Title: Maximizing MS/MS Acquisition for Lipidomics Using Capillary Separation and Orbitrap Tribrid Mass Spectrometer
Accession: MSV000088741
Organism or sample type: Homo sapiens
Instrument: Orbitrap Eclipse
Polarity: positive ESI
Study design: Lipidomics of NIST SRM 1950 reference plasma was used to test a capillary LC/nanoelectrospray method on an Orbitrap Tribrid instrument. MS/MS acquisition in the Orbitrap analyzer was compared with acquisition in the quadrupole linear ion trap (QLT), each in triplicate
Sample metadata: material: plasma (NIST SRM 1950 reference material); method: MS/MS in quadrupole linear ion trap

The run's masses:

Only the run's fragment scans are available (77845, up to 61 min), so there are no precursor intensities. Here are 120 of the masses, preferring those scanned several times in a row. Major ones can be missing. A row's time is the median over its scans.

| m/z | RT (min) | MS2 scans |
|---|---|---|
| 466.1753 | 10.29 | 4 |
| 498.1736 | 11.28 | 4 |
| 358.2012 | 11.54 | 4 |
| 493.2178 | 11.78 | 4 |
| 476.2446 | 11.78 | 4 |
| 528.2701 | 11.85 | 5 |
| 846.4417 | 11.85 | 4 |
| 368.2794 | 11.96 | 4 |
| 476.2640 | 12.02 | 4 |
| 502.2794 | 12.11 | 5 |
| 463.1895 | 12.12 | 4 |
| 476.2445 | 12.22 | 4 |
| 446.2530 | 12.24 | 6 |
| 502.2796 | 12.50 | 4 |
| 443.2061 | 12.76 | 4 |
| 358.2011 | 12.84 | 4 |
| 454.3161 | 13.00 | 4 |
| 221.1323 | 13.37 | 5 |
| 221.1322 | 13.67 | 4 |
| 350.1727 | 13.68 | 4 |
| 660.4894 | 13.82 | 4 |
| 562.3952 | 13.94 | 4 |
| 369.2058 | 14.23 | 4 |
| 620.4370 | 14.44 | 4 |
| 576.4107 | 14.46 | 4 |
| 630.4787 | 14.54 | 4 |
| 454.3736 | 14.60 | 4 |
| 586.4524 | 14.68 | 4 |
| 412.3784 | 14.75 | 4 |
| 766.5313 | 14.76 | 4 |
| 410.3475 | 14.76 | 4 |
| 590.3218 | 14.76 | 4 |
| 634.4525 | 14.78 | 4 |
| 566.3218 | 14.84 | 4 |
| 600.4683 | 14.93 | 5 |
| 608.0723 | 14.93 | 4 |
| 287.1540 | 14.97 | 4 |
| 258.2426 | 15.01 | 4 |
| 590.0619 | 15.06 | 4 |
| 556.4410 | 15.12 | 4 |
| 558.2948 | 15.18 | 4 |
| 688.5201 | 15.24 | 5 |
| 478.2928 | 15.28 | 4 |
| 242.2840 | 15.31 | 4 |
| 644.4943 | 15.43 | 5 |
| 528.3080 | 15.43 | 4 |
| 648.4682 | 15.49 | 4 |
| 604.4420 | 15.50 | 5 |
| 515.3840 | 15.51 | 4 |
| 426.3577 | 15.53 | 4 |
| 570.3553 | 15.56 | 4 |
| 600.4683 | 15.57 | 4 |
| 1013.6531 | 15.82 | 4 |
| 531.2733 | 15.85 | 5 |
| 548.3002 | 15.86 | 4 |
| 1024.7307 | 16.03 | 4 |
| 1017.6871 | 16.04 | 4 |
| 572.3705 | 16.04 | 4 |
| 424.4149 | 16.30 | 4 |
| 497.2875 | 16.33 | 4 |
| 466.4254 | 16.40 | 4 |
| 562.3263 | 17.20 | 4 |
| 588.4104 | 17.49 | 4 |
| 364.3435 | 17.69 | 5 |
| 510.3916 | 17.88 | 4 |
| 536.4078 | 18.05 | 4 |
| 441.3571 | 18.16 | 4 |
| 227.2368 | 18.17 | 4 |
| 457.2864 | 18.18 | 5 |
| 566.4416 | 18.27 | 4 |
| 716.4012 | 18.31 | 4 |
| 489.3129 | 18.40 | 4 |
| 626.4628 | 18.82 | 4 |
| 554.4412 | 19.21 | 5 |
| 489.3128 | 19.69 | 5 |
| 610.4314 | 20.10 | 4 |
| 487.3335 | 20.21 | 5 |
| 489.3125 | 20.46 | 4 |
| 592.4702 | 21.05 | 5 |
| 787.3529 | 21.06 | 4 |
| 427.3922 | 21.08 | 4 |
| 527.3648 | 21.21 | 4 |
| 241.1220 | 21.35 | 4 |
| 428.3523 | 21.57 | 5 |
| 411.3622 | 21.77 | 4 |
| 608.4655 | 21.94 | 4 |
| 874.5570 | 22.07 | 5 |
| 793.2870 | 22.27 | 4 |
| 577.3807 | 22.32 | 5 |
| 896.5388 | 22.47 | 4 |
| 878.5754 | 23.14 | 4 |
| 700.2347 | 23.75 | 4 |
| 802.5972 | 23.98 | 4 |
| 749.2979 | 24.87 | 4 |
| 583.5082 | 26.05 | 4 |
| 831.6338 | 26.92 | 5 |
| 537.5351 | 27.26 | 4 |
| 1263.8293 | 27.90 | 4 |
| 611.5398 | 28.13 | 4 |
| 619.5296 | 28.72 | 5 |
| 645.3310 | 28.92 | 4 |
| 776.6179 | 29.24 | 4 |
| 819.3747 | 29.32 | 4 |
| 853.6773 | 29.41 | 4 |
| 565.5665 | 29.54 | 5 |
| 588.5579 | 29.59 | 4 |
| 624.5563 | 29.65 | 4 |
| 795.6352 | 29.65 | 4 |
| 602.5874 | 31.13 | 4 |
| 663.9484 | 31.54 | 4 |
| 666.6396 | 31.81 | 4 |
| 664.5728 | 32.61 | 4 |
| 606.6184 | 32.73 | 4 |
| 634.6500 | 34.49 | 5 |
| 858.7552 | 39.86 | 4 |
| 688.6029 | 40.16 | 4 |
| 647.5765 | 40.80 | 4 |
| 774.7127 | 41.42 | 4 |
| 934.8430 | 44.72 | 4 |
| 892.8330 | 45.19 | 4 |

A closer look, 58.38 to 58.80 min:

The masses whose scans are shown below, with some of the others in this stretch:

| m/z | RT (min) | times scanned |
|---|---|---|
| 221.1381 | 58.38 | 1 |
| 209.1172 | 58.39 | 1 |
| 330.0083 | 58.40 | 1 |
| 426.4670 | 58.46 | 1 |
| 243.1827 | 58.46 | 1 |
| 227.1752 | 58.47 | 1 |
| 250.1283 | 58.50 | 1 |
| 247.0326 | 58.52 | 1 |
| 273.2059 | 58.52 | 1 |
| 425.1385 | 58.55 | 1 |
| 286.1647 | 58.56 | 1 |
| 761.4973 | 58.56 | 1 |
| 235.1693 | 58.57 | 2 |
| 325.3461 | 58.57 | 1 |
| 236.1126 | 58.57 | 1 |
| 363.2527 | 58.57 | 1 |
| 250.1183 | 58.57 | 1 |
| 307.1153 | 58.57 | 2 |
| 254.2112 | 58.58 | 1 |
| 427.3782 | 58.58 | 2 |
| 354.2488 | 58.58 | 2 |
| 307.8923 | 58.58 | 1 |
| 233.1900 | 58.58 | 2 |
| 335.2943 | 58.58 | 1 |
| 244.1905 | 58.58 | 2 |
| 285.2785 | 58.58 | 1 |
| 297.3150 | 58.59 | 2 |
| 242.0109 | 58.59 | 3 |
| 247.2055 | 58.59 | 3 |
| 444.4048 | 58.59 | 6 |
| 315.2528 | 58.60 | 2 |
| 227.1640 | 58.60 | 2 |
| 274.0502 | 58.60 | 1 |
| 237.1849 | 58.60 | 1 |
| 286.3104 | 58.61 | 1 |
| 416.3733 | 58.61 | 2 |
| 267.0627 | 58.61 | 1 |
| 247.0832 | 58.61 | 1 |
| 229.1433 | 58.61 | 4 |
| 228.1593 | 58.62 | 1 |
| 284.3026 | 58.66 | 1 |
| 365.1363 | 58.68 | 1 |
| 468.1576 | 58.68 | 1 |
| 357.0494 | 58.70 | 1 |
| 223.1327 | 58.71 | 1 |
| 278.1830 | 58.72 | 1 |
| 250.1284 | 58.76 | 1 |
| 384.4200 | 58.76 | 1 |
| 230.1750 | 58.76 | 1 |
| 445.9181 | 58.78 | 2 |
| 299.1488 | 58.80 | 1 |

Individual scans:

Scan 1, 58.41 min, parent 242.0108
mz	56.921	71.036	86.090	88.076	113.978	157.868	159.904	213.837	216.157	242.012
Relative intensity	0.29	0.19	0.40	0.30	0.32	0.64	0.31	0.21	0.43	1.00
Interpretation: No confident formula. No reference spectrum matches.

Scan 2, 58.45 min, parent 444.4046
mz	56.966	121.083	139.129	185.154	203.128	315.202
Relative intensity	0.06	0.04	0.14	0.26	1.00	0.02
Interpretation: Best ion formula, uncertain: C26H54NO4+. (p = 0.71). Likely class: Fatty Acyls.
Candidates for C26H50O4 [M+NH4]+, with the chance of each:
Dioctyl sebacate, CCCCCCCCOC(=O)CCCCCCCCC(=O)OCCCCCCCC 0.11
10-O-octan-2-yl 1-O-octyl decanedioate, CCCCCCCCOC(=O)CCCCCCCCC(=O)OC(C)CCCCCC 0.04
5-O-hexadecyl 1-O-pentyl pentanedioate, CCCCCCCCCCCCCCCCOC(=O)CCCC(=O)OCCCCC 0.04
1-O-decyl 10-O-hexan-2-yl decanedioate, CCCCCCCCCCOC(=O)CCCCCCCCC(=O)OC(C)CCCC 0.03
10-O-decan-2-yl 1-O-hexyl decanedioate, CCCCCCCCC(C)OC(=O)CCCCCCCCC(=O)OCCCCCC 0.03
something else 0.75
Peak formulas, by exact mass:
m/z 185.154 C11H21O2+
m/z 203.128 C10H19O4+

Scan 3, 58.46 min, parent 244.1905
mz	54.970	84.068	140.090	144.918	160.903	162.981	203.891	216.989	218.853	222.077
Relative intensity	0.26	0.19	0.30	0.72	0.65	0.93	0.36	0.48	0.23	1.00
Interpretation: Best ion formula, uncertain: C13H26NO3+. Much of the strong signal is not assigned to this ion.

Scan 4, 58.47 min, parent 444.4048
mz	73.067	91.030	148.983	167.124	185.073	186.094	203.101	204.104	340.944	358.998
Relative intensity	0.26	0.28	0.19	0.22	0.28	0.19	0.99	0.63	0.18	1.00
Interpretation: Best ion formula, uncertain: C26H54NO4+. This scan alone may not settle the call. Much of the strong signal is not assigned to this ion.

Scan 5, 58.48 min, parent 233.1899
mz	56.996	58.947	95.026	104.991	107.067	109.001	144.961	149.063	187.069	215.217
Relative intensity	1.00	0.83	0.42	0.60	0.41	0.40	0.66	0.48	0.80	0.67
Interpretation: No confident formula. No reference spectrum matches.

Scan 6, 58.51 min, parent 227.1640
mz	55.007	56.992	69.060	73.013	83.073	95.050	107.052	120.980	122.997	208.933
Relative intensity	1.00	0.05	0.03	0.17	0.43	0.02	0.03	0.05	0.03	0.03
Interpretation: The ion is C13H23O3+. This scan alone may not settle the call. Much of the strong signal is not assigned to this ion.

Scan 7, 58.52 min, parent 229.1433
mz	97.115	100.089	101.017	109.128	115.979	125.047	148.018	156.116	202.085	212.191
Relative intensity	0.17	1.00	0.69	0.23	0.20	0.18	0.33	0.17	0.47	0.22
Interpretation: Best ion formula, uncertain: C12H21O4+. Much of the strong signal is not assigned to this ion.

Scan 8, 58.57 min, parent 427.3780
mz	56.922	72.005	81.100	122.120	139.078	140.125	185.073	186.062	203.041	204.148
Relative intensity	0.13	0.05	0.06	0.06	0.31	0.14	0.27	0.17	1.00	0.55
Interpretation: The ion is C26H51O4+. This scan alone may not settle the call. Much of the strong signal is not assigned to this ion.

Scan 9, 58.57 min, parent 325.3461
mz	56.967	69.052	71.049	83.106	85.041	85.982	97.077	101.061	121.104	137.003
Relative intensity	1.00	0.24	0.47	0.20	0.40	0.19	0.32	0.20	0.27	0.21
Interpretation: No confident formula. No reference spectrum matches.

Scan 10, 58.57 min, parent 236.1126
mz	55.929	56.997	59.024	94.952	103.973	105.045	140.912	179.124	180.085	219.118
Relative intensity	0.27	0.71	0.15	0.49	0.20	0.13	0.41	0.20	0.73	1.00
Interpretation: No confident formula. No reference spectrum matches.

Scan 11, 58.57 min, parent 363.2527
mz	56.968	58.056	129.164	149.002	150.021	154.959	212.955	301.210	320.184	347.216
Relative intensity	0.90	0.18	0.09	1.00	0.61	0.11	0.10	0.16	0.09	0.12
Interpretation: Best ion formula, uncertain: C22H35O4+. Much of the strong signal is not assigned to this ion.

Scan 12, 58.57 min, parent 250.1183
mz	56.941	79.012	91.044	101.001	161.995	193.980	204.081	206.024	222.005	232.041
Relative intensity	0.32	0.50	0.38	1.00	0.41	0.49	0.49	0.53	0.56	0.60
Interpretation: No confident formula. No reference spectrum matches.

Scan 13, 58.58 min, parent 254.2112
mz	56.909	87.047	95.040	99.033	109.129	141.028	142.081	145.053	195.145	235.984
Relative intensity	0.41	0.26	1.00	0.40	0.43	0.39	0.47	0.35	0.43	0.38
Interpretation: Best ion formula, uncertain: C15H28NO2+. This ion alone may not settle the call. Much of the strong signal is not assigned to this ion.

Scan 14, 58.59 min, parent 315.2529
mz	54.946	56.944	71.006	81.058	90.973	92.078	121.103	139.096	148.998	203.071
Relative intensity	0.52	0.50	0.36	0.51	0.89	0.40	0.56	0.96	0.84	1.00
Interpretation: Best ion formula, uncertain: C18H35O4+. Much of the strong signal is not assigned to this ion.

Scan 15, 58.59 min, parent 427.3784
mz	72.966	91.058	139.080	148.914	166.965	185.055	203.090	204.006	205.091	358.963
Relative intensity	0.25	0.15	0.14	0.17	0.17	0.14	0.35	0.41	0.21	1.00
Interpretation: The ion is C26H51O4+. This scan alone may not settle the call. Much of the strong signal is not assigned to this ion.

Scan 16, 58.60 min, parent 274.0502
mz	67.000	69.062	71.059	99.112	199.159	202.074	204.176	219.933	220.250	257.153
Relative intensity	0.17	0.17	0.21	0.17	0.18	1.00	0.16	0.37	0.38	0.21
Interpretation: No confident formula. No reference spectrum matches.

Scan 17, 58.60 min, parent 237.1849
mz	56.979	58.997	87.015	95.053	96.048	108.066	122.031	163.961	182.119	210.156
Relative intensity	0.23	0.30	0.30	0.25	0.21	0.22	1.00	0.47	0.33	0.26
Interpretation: Best ion formula, uncertain: C15H25O2+. Much of the strong signal is not assigned to this ion.

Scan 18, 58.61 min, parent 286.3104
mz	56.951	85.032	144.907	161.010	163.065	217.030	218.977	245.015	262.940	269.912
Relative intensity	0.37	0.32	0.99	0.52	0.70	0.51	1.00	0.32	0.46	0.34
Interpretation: Best ion formula, uncertain: C18H40NO+. Much of the strong signal is not assigned to this ion.

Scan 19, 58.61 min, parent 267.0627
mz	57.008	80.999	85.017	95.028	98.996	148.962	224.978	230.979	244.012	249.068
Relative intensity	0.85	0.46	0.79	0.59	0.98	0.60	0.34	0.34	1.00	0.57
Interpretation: No confident formula. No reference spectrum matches.

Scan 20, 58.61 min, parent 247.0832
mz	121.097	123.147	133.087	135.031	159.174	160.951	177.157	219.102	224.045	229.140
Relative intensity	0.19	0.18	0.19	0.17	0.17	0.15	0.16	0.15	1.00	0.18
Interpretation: No confident formula. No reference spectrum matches.

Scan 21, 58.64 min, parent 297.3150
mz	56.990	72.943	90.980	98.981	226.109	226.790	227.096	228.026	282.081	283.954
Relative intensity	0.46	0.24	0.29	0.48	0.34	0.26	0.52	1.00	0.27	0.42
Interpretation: No confident formula. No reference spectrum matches.

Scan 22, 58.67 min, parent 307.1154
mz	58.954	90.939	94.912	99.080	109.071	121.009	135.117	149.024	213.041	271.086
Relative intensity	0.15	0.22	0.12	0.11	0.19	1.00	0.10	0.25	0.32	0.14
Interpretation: No confident formula. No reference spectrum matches.

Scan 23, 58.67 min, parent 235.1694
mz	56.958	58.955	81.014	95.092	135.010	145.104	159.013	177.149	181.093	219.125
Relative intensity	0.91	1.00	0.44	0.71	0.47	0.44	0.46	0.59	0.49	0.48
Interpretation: Best ion formula, uncertain: C15H23O2+. Much of the strong signal is not assigned to this ion.

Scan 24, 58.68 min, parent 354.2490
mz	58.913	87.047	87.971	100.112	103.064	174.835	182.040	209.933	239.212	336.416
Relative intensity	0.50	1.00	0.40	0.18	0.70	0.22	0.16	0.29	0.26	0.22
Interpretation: No confident formula. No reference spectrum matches.

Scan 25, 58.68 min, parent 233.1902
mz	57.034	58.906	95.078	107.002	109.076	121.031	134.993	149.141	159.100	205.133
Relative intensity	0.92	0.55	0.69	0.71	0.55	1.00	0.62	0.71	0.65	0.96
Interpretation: Best ion formula, uncertain: C16H25O+. Much of the strong signal is not assigned to this ion.

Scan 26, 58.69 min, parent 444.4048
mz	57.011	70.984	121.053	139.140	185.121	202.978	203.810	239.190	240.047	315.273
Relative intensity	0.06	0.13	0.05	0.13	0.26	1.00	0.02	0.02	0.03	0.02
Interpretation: Best ion formula, uncertain: C26H54NO4+. Much of the strong signal is not assigned to this ion.

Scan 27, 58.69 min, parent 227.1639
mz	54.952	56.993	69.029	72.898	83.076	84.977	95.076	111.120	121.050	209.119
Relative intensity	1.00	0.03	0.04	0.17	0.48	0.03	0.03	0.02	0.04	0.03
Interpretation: The ion is C13H23O3+. This scan alone may not settle the call. Much of the strong signal is not assigned to this ion.

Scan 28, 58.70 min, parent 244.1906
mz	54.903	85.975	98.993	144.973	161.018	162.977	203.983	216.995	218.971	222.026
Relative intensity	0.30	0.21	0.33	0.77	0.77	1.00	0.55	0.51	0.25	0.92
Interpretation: Best ion formula, uncertain: C13H26NO3+. Much of the strong signal is not assigned to this ion.

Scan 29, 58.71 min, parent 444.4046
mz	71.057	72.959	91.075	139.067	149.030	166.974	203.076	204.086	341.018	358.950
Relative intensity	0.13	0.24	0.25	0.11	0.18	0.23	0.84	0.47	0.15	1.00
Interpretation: Best ion formula, uncertain: C26H54NO4+. Much of the strong signal is not assigned to this ion.

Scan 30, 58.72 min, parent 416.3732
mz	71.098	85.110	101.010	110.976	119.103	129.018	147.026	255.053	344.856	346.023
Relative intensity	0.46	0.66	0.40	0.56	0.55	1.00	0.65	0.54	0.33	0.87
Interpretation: Best ion formula, uncertain: C24H50NO4+. Much of the strong signal is not assigned to this ion.

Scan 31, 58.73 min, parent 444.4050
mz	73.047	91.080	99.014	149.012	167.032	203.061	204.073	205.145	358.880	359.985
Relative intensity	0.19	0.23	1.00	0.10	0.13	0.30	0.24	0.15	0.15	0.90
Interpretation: The ion is C26H54NO4+. This scan alone may not settle the call. Much of the strong signal is not assigned to this ion.

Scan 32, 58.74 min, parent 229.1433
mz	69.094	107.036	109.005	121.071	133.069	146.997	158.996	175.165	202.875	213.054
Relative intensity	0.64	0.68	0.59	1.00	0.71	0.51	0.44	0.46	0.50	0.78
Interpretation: Best ion formula, uncertain: C12H21O4+. This ion alone may not settle the call. Much of the strong signal is not assigned to this ion.

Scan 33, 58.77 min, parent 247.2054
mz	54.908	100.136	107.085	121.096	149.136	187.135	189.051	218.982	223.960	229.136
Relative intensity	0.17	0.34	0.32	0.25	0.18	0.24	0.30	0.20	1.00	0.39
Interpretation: No confident formula. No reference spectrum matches.

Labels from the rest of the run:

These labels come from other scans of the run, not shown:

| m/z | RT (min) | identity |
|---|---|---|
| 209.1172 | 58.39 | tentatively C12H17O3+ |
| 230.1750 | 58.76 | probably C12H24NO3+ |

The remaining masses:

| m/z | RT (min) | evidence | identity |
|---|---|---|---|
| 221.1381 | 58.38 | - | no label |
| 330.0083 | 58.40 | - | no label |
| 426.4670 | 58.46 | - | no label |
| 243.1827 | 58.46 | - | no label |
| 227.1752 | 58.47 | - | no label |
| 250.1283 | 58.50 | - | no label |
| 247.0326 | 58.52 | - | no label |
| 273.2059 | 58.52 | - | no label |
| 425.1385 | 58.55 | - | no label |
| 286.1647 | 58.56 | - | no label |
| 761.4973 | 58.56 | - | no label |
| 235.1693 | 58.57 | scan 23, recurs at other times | tentatively C15H23O2+ (the spectrum may be mixed) (perhaps background, or a peak's tail) |
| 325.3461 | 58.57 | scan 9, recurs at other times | no label (perhaps background, or a peak's tail) |
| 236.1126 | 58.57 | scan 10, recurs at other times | no label (perhaps background, or a peak's tail) |
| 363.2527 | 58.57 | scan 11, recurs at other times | tentatively C22H35O4+ (the spectrum may be mixed) (perhaps background, or a peak's tail) |
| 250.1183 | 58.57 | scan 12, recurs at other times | no label (perhaps background, or a peak's tail) |
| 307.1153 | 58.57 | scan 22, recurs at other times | no label (perhaps background, or a peak's tail) |
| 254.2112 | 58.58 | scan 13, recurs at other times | tentatively C15H28NO2+ (the spectrum may be mixed) (perhaps background, or a peak's tail) |
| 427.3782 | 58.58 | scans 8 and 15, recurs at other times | probably C26H51O4+ (the spectrum may be mixed) (perhaps background, or a peak's tail) |
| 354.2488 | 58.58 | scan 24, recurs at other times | no label (perhaps background, or a peak's tail) |
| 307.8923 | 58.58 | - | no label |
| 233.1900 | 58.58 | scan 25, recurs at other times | tentatively C16H25O+ (the spectrum may be mixed) (perhaps background, or a peak's tail) |
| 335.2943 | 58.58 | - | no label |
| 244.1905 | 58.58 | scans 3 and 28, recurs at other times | tentatively C13H26NO3+ (the spectrum may be mixed) (perhaps background, or a peak's tail) |
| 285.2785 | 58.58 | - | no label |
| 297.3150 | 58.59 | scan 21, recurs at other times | no label (perhaps background, or a peak's tail) |
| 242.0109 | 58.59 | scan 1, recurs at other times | no label (perhaps background, or a peak's tail) |
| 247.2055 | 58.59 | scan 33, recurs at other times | no label (perhaps background, or a peak's tail) |
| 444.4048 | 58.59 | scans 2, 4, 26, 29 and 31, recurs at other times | tentatively C26H54NO4+ (perhaps background, or a peak's tail) |
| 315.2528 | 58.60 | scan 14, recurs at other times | tentatively C18H35O4+ (the spectrum may be mixed) (perhaps background, or a peak's tail) |
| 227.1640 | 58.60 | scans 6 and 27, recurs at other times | probably C13H23O3+ (the spectrum may be mixed) (perhaps background, or a peak's tail) |
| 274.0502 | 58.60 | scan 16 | no label |
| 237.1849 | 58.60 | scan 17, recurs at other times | tentatively C15H25O2+ (the spectrum may be mixed) (perhaps background, or a peak's tail) |
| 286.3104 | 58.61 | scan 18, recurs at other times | tentatively C18H40NO+ (the spectrum may be mixed) (perhaps background, or a peak's tail) |
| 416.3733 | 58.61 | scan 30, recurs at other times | tentatively C24H50NO4+ (the spectrum may be mixed) (perhaps background, or a peak's tail) |
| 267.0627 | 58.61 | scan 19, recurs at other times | no label (perhaps background, or a peak's tail) |
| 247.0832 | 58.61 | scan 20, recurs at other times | no label (perhaps background, or a peak's tail) |
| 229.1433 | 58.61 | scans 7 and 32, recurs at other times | tentatively C12H21O4+ (the spectrum may be mixed) (perhaps background, or a peak's tail) |
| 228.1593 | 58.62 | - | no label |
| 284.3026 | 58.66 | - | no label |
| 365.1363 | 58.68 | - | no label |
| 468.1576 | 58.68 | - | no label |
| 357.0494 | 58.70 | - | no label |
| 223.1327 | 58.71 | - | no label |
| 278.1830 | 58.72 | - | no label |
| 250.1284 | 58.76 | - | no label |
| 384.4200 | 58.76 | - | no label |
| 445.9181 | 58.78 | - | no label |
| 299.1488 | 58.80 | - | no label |